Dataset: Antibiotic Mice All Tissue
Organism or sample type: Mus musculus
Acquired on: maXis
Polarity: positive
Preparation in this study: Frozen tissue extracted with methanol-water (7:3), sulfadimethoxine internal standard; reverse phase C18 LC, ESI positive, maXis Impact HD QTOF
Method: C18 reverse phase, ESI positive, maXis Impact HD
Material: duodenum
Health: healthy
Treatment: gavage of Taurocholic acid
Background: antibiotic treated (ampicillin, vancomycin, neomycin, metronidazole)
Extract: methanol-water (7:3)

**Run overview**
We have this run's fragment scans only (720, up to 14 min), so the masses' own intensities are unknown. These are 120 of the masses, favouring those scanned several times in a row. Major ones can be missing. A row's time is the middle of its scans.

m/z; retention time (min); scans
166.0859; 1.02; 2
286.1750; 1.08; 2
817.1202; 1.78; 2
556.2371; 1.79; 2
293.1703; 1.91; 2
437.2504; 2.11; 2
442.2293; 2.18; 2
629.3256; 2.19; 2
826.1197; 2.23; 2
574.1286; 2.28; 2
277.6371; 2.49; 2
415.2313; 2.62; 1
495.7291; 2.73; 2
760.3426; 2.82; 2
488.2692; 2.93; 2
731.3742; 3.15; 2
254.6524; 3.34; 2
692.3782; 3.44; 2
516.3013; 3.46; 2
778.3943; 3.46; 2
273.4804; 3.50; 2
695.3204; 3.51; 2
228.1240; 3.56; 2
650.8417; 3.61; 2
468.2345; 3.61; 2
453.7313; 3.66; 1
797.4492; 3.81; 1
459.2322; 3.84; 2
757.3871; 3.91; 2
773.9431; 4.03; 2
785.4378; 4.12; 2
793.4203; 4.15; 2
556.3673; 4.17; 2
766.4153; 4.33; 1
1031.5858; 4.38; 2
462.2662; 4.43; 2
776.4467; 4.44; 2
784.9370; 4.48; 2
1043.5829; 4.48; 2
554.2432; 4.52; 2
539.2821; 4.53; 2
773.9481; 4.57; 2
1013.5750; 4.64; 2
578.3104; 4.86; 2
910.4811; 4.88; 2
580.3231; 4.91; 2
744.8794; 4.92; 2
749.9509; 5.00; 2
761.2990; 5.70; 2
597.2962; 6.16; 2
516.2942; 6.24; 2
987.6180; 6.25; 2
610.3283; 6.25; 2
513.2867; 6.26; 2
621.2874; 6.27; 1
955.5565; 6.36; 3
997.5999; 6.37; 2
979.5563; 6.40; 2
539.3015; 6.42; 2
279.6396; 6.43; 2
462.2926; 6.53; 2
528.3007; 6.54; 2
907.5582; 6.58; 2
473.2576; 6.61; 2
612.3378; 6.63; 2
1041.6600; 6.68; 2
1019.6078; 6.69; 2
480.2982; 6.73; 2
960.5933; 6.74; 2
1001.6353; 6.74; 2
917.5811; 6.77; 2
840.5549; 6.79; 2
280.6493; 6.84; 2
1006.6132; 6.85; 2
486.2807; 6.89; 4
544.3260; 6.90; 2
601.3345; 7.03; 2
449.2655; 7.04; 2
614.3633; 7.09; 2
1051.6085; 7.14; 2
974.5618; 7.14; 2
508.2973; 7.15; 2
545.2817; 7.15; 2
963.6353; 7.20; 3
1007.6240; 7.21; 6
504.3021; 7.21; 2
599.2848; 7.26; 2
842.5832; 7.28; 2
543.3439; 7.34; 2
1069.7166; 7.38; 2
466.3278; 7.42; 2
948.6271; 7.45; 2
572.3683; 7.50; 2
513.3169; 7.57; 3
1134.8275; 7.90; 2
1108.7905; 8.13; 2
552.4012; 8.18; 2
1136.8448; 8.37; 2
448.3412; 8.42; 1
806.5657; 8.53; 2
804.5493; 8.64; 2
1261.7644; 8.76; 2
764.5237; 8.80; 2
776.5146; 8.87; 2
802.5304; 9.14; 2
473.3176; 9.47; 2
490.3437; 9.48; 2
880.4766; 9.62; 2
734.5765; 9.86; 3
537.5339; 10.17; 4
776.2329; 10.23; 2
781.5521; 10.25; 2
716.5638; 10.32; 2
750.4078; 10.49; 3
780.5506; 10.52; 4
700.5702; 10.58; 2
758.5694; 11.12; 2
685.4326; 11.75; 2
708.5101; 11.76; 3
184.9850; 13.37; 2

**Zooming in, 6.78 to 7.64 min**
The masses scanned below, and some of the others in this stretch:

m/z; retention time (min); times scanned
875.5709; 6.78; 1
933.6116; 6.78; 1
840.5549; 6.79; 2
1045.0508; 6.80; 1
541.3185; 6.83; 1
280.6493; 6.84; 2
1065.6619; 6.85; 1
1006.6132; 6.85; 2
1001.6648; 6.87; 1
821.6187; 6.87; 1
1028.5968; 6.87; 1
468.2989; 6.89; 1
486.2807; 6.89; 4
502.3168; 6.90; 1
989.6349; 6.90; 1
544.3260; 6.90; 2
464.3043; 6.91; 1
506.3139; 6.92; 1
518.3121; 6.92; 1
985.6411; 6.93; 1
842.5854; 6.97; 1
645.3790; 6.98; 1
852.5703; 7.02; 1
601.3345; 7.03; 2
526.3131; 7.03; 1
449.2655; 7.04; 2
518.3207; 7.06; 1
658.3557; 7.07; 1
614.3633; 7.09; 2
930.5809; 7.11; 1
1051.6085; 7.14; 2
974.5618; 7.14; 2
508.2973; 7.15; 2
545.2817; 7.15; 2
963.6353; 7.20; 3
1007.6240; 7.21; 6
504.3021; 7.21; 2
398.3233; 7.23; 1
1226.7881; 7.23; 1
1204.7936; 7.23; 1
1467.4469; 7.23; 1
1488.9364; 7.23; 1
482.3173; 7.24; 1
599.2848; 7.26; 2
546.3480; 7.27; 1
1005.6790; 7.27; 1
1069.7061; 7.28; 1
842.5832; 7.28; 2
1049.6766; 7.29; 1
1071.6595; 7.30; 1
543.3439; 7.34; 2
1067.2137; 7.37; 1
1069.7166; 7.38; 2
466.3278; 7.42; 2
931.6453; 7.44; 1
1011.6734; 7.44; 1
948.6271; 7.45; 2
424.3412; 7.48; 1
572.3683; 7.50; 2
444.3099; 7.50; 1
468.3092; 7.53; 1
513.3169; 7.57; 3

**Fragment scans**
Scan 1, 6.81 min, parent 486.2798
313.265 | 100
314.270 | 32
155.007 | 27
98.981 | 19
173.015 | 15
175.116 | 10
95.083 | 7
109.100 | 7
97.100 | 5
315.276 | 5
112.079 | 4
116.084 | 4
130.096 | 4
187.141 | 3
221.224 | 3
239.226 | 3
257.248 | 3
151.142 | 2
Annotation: Ion formula C21H45NO9P+; adduct and structure open. Likely class: Glycerophospholipids.
Fragment ions: m/z 109.100 C8H13+; m/z 97.100 C7H13+

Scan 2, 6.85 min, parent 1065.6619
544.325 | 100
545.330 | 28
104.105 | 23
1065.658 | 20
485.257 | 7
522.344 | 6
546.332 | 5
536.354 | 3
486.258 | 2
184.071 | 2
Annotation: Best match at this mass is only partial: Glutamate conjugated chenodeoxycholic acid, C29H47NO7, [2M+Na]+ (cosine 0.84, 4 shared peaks).

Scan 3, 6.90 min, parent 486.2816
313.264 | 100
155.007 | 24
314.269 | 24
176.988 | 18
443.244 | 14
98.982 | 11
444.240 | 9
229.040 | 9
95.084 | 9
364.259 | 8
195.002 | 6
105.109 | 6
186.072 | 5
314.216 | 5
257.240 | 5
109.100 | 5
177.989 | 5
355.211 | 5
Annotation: Ion formula C21H45NO9P+; adduct and structure open.
Fragment ions: m/z 364.259 C18H39NO4P+; m/z 355.211 C19H31O6+; m/z 109.100 C8H13+; m/z 95.084 C7H11+

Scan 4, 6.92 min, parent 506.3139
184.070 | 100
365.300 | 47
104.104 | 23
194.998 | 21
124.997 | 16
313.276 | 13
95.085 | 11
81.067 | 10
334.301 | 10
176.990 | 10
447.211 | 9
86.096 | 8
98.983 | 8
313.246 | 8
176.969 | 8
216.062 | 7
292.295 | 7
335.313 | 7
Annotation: By mass alone: 95.085 C7H11+, 86.096 C5H12N+.

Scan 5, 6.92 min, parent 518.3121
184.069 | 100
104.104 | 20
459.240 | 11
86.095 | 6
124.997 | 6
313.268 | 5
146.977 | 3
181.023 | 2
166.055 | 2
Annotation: Neutral losses: C3H9N to 459.240. By mass alone: 86.095 C5H12N+.

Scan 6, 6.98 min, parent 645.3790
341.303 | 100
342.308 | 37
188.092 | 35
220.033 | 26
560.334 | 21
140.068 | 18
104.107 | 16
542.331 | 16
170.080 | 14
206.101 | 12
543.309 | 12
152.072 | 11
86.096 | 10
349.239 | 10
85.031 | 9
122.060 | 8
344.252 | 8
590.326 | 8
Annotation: By mass alone: 122.060 C7H8NO+, 104.107 C5H14NO+, 86.096 C5H12N+. Often a marker: 104.107 (choline); isomers are possible.

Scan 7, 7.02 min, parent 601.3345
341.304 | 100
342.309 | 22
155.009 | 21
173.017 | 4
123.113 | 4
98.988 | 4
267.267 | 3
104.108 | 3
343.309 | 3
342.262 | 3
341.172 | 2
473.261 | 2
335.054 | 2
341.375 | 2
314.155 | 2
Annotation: Likely the lipid LPI 18:0 (C27H53O12P, [M+H]+).
Fragment ions: m/z 341.304 C21H41O3+; m/z 155.009 C3H8O5P+

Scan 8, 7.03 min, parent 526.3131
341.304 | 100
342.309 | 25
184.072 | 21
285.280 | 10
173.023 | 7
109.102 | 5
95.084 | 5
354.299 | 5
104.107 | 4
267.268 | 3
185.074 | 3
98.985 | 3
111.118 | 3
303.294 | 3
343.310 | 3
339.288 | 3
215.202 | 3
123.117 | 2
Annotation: A weak lead: LPS 18:0, C24H48NO9P, [M+H]+.
Fragment ions: m/z 354.299 C21H40NO3+; m/z 341.304 C21H41O3+; m/z 285.280 C18H37O2+; m/z 184.072 C5H15NO4P+; m/z 109.102 C8H13+; m/z 104.107 C5H14NO+

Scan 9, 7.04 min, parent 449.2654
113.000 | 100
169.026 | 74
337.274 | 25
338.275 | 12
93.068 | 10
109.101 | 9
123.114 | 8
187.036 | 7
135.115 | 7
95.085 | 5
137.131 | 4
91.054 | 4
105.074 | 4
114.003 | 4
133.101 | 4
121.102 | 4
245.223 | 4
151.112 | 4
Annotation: Likely formula C22H41O7P ([M+H]+, ion C22H42O7P+). Likely class: Glycerophospholipids.
Structure candidates for C22H41O7P [M+H]+, most likely first: CCCCCC=CCC=CCCCCCCCC(=O)OCC(O)COP(=O)(O)OC 48%; CCCCCC=CCC=CCCCCCCCC(=O)OC(CO)COP(=O)(O)OC (in silico) 5%; something else 47%
Fragment ions: m/z 337.274 C21H37O3+; m/z 187.036 C4H12O6P+; m/z 169.026 C4H10O5P+; m/z 137.131 C10H17+; m/z 113.000 CH6O4P+; m/z 109.101 C8H13+; m/z 95.085 C7H11+; m/z 91.054 C7H7+

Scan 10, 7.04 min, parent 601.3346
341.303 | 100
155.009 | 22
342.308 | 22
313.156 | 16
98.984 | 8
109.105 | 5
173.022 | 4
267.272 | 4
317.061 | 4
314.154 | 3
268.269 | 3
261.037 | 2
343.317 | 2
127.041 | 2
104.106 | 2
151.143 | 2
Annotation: Likely the lipid LPI 18:0 (C27H53O12P, [M+H]+). This scan alone may not settle the call.
Fragment ions: m/z 341.303 C21H41O3+; m/z 98.984 H4O4P+

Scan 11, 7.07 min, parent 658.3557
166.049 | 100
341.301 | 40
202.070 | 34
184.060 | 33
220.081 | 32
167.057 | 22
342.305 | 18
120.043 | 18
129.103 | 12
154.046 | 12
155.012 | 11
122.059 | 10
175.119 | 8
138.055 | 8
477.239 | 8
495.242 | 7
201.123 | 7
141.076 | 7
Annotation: By mass alone: 141.076 C5H9N4O+, 138.055 C7H8NO2+, 129.103 C6H13N2O+.

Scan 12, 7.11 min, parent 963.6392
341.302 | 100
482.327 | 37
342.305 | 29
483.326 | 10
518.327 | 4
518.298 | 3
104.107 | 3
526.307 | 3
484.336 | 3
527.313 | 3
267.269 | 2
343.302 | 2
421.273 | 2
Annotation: Best ion formula, uncertain: C46H97N2O14P2+. This scan alone may not settle the call.
Fragment ions: m/z 341.302 C21H41O3+

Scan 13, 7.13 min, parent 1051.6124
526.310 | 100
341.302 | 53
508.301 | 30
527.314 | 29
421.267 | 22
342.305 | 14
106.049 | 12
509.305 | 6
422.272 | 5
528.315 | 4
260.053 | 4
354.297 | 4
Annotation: Ion formula C48H97N2O18P2+; adduct and structure open.

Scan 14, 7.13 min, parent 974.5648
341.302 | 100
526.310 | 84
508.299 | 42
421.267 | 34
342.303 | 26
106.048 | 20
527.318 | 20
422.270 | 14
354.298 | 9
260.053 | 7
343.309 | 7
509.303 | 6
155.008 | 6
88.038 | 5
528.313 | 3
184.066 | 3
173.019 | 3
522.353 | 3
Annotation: By mass alone: 106.048 C3H8NO3+, 88.038 C3H6NO2+.

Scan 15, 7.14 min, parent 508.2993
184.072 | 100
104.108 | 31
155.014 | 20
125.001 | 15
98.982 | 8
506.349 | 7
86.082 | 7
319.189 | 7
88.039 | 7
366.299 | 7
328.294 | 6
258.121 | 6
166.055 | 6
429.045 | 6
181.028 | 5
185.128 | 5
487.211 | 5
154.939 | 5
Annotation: Likely formula C24H46NO8P ([M+H]+, ion C24H47NO8P+). Likely class: Glycerophospholipids. This scan alone may not settle the call.
Fragment ions: m/z 366.299 C22H40NO3+; m/z 184.072 C5H15NO4P+; m/z 125.001 C2H6O4P+; m/z 104.108 C5H14NO+; m/z 88.039 C3H6NO2+

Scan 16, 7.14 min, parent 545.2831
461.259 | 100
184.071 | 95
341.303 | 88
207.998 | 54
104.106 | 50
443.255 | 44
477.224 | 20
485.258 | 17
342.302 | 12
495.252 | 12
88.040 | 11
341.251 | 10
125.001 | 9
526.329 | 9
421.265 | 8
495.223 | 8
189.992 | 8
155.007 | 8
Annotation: By mass alone: 104.106 C5H14NO+, 88.040 C3H6NO2+. Often a marker: 104.106 (choline); isomers are possible.

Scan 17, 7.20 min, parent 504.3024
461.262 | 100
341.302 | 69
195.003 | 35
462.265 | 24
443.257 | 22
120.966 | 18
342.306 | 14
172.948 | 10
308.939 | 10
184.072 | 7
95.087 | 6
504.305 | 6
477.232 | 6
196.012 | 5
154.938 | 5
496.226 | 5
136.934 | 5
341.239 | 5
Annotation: Likely the lipid LPE 18:0 (C23H48NO7P, [M+Na]+).
Fragment ions: m/z 504.305 precursor; m/z 461.262 C21H43NaO7P+ loss of C2H5N; m/z 341.302 C21H41O3+; m/z 195.003 C3H9NaO6P+; m/z 154.938 CO7P+

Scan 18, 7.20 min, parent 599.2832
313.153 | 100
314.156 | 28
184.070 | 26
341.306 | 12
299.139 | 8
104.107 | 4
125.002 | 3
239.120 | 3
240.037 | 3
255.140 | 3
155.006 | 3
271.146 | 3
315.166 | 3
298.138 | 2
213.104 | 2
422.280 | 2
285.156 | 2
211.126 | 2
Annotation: Likely formula C34H38N4O6 ([M+H]+, ion C34H39N4O6+). Likely class: Tetrapyrroles and derivatives.
Structure candidates for C34H38N4O6 [M+H]+, most likely first: C=CC1=C(C)C(=Cc2[nH]c(Cc3[nH]c(C=C4NC(=O)C(C)=C4C=C)c(C)c3CCC(=O)O)c(CCC(=O)OC)c2C)NC1=O 21%; C=CC1=C(C)C(=Cc2[nH]c(Cc3[nH]c(C=C4NC(=O)C(C)=C4C=C)c(C)c3CCC(=O)OC)c(CCC(=O)O)c2C)NC1=O 7%; C=CC1=C(C)C(=O)NC1=Cc1[nH]c(Cc2[nH]c(C=C3NC(=O)C(C)=C3C=C)c(C)c2CCC(=O)OC)c(CCC(=O)O)c1C 7%; COc1cc(-c2ccc(N(C)CCN(C)c3ccc(-c4cc(OC)c(C(C)=O)c(OC)c4)nc3)cn2)cc(OC)c1C(C)=O 6%; C=CC1=C(C)C(=Cc2[nH]c(Cc3[nH]c(C=C4NC(=O)C(C=C)=C4C)c(C)c3CCC(=O)OC)c(CCC(=O)O)c2C)NC1=O 4%; something else 55%
Fragment ions: m/z 313.153 C18H21N2O3+; m/z 299.139 C17H19N2O3+; m/z 184.070 C7H10N3O3+

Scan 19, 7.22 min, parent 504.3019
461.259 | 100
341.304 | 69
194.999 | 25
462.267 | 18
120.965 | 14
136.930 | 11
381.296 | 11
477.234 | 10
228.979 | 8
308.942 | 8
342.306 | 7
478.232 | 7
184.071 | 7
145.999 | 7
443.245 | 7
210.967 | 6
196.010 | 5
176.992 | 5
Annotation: Ion formula C23H48NNaO7P+; adduct and structure open. This scan alone may not settle the call. Much of the strong signal is not assigned to this ion.

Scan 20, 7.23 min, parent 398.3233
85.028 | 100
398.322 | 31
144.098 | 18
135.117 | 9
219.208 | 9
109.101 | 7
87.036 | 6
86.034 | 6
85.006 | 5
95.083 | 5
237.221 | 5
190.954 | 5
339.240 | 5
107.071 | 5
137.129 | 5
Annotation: Ion formula C23H44NO4+; adduct and structure open. This scan alone may not settle the call.
Fragment ions: m/z 398.322 precursor; m/z 237.221 C16H29O+; m/z 135.117 C10H15+; m/z 109.101 C8H13+; m/z 85.028 C4H5O2+

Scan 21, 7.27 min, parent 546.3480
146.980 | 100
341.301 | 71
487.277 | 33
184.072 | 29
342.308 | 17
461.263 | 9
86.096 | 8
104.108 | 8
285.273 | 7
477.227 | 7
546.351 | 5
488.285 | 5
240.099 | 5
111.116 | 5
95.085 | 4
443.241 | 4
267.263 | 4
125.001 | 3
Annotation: A weak lead: LPC 18:0, C26H54NO7P, [M+Na]+.

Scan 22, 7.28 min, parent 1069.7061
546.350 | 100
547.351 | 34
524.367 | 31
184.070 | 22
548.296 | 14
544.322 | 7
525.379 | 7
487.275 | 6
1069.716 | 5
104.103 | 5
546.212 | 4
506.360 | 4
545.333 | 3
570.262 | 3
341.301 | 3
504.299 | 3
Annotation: Appears at about the same time as scan 21, and together they fit one molecule, C26H54NO7P, as [M+Na]+ there and [2M+Na]+ here. So this ion is probably C52H108N2NaO14P2+.

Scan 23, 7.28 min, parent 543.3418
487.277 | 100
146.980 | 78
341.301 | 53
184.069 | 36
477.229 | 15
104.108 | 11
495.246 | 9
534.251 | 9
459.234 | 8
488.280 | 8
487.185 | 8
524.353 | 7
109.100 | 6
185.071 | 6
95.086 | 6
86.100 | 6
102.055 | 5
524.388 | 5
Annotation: A weak lead: LPS 18:0, C24H48NO9P, [M+NH4]+. Another ion of the same compound would help confirm this.
Fragment ions: m/z 487.277 C20H44N2O9P+ loss of C4H8; m/z 146.980 C3HNO6+•; m/z 102.055 C4H8NO2+; m/z 95.086 C7H11+

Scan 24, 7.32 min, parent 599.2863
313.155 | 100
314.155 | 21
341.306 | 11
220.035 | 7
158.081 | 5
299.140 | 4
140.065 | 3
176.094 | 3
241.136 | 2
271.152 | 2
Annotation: Likely formula C34H38N4O6 ([M+H]+, ion C34H39N4O6+).
Structure candidates for C34H38N4O6 [M+H]+, most likely first: C=CC1=C(C)C(=Cc2[nH]c(Cc3[nH]c(C=C4NC(=O)C(C)=C4C=C)c(C)c3CCC(=O)O)c(CCC(=O)OC)c2C)NC1=O 21%; C=CC1=C(C)C(=Cc2[nH]c(Cc3[nH]c(C=C4NC(=O)C(C)=C4C=C)c(C)c3CCC(=O)OC)c(CCC(=O)O)c2C)NC1=O 7%; C=CC1=C(C)C(=O)NC1=Cc1[nH]c(Cc2[nH]c(C=C3NC(=O)C(C)=C3C=C)c(C)c2CCC(=O)OC)c(CCC(=O)O)c1C 7%; COc1cc(-c2ccc(N(C)CCN(C)c3ccc(-c4cc(OC)c(C(C)=O)c(OC)c4)nc3)cn2)cc(OC)c1C(C)=O 6%; C=CC1=C(C)C(=Cc2[nH]c(Cc3[nH]c(C=C4NC(=O)C(C=C)=C4C)c(C)c3CCC(=O)OC)c(CCC(=O)O)c2C)NC1=O 4%; something else 55%
Fragment ions: m/z 314.155 C13H22N4O5+•; m/z 313.155 C18H21N2O3+; m/z 220.035 C9H6N3O4+; m/z 158.081 C7H12NO3+

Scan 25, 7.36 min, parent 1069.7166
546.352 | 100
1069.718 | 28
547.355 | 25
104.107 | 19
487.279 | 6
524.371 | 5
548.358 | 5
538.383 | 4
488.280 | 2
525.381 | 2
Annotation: Ion formula C52H108N2NaO14P2+; adduct and structure open. Much of the strong signal is not assigned to this ion.

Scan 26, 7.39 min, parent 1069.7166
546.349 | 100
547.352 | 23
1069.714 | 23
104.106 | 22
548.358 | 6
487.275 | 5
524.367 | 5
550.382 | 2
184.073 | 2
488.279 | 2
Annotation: Ion formula C52H108N2NaO14P2+; adduct and structure open. Much of the strong signal is not assigned to this ion.

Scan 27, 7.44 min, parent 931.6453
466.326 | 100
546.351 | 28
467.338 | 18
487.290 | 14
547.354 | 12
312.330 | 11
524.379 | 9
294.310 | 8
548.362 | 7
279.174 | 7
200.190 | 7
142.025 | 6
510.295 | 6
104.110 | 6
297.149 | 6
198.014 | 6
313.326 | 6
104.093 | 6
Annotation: Best ion formula, uncertain: C53H92N2O9P+. This scan alone may not settle the call.
Fragment ions: m/z 546.351 C28H53NO7P+; m/z 510.295 C27H45NO6P+; m/z 466.326 C23H49NO6P+; m/z 279.174 C20H23O+; m/z 142.025 C2H9NO4P+

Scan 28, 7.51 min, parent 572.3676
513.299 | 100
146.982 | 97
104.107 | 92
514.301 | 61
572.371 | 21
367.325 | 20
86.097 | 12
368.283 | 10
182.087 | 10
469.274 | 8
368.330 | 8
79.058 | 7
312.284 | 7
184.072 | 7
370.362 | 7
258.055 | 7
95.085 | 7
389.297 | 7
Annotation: Ion formula C28H56NNaO7P+; adduct and structure open. Likely class: Glycerophospholipids.
Fragment ions: m/z 572.371 precursor; m/z 367.325 C26H41N+•; m/z 146.982 C2H5NaO4P+; m/z 104.107 C5H14NO+; m/z 95.085 C7H11+; m/z 86.097 C5H12N+

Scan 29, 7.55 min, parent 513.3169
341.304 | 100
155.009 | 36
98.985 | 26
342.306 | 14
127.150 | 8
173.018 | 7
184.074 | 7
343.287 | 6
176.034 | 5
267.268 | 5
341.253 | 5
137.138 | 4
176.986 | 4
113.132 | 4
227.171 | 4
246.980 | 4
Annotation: Likely the lipid LPG 18:0 (C24H49O9P, [M+H]+).
Fragment ions: m/z 341.304 C21H41O3+; m/z 267.268 C18H35O+; m/z 155.009 C3H8O5P+; m/z 113.132 C8H17+; m/z 98.985 H4O4P+

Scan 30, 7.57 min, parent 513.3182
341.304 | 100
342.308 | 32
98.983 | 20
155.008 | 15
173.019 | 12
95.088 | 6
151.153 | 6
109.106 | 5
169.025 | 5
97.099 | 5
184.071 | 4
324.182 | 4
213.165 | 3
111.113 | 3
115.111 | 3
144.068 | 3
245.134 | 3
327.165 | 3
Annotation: Likely the lipid LPG 18:0 (C24H49O9P, [M+H]+). This scan alone may not settle the call.
Fragment ions: m/z 341.304 C21H41O3+; m/z 169.025 C4H10O5P+

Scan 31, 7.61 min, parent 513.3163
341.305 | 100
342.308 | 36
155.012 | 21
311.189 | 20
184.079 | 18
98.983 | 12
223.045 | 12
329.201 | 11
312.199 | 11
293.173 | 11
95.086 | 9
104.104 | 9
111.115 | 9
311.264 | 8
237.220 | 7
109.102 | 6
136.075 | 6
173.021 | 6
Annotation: A weak lead: LPG 18:0, C24H49O9P, [M+H]+.
Fragment ions: m/z 341.305 C21H41O3+; m/z 237.220 C16H29O+; m/z 173.021 C3H10O6P+; m/z 109.102 C8H13+; m/z 98.983 H4O4P+; m/z 95.086 C7H11+

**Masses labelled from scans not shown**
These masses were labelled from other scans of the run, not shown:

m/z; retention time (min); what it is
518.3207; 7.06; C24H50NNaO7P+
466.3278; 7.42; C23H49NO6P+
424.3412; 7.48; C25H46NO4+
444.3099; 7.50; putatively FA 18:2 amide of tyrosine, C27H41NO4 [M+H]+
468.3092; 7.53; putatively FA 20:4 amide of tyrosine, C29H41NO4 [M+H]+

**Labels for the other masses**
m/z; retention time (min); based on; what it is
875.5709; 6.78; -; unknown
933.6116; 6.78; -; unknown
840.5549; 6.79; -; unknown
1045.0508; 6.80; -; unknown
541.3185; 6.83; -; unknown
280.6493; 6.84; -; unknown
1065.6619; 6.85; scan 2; unknown
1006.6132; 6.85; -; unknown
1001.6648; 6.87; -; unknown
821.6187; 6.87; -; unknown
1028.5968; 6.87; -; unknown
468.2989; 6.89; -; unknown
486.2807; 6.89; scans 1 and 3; C21H45NO9P+
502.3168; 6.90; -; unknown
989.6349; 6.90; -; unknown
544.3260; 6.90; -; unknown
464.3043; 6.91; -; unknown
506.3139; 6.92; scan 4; unknown
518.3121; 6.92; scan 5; unknown
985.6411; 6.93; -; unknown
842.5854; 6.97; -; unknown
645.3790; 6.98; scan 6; unknown
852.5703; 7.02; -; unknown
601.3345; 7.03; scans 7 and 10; likely LPI 18:0, C27H53O12P [M+H]+
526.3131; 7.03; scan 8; tentatively LPS 18:0, C24H48NO9P [M+H]+
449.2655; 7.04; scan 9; probably C22H41O7P [M+H]+
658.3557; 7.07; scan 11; unknown
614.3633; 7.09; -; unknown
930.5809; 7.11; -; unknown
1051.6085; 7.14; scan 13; probably C48H97N2O18P2+
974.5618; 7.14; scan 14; unknown
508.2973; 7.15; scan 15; probably C24H46NO8P [M+H]+
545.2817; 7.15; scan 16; unknown
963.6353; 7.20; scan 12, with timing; probably [2M+H]+ of the molecule that gives 504.3021 (likely LPE 18:0)
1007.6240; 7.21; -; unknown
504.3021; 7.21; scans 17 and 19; likely LPE 18:0, C23H48NO7P [M+Na]+
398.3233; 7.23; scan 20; probably C23H44NO4+
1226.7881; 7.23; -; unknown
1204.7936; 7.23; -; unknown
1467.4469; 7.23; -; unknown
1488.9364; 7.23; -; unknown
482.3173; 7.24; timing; probably [M+H]+ of the molecule that gives 504.3021 (likely LPE 18:0)
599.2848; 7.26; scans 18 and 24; probably C34H38N4O6 [M+H]+
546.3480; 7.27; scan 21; tentatively LPC 18:0, C26H54NO7P [M+Na]+
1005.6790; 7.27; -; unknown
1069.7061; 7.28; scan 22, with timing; probably [2M+Na]+ of the molecule that gives 546.3480 (tentatively LPC 18:0)
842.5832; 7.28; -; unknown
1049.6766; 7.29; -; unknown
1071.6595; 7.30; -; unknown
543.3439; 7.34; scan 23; tentatively LPS 18:0, C24H48NO9P [M+NH4]+
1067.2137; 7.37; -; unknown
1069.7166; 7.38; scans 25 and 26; probably C52H108N2NaO14P2+ (the spectrum may be mixed)
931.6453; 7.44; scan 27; tentatively C53H92N2O9P+
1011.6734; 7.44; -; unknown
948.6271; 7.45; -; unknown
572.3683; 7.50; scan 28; C28H56NNaO7P+
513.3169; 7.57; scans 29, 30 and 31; likely LPG 18:0, C24H49O9P [M+H]+

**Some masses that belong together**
- At 7.21 min, 3 masses probably come from one molecule, likely LPE 18:0 (C23H48NO7P): 504.3021 [M+Na]+, 482.3173 [M+H]+ and 963.6353 [2M+H]+.
- At 7.27 min, 2 masses probably come from one molecule, tentatively LPC 18:0 (C26H54NO7P): 546.3480 [M+Na]+ and 1069.7061 [2M+Na]+.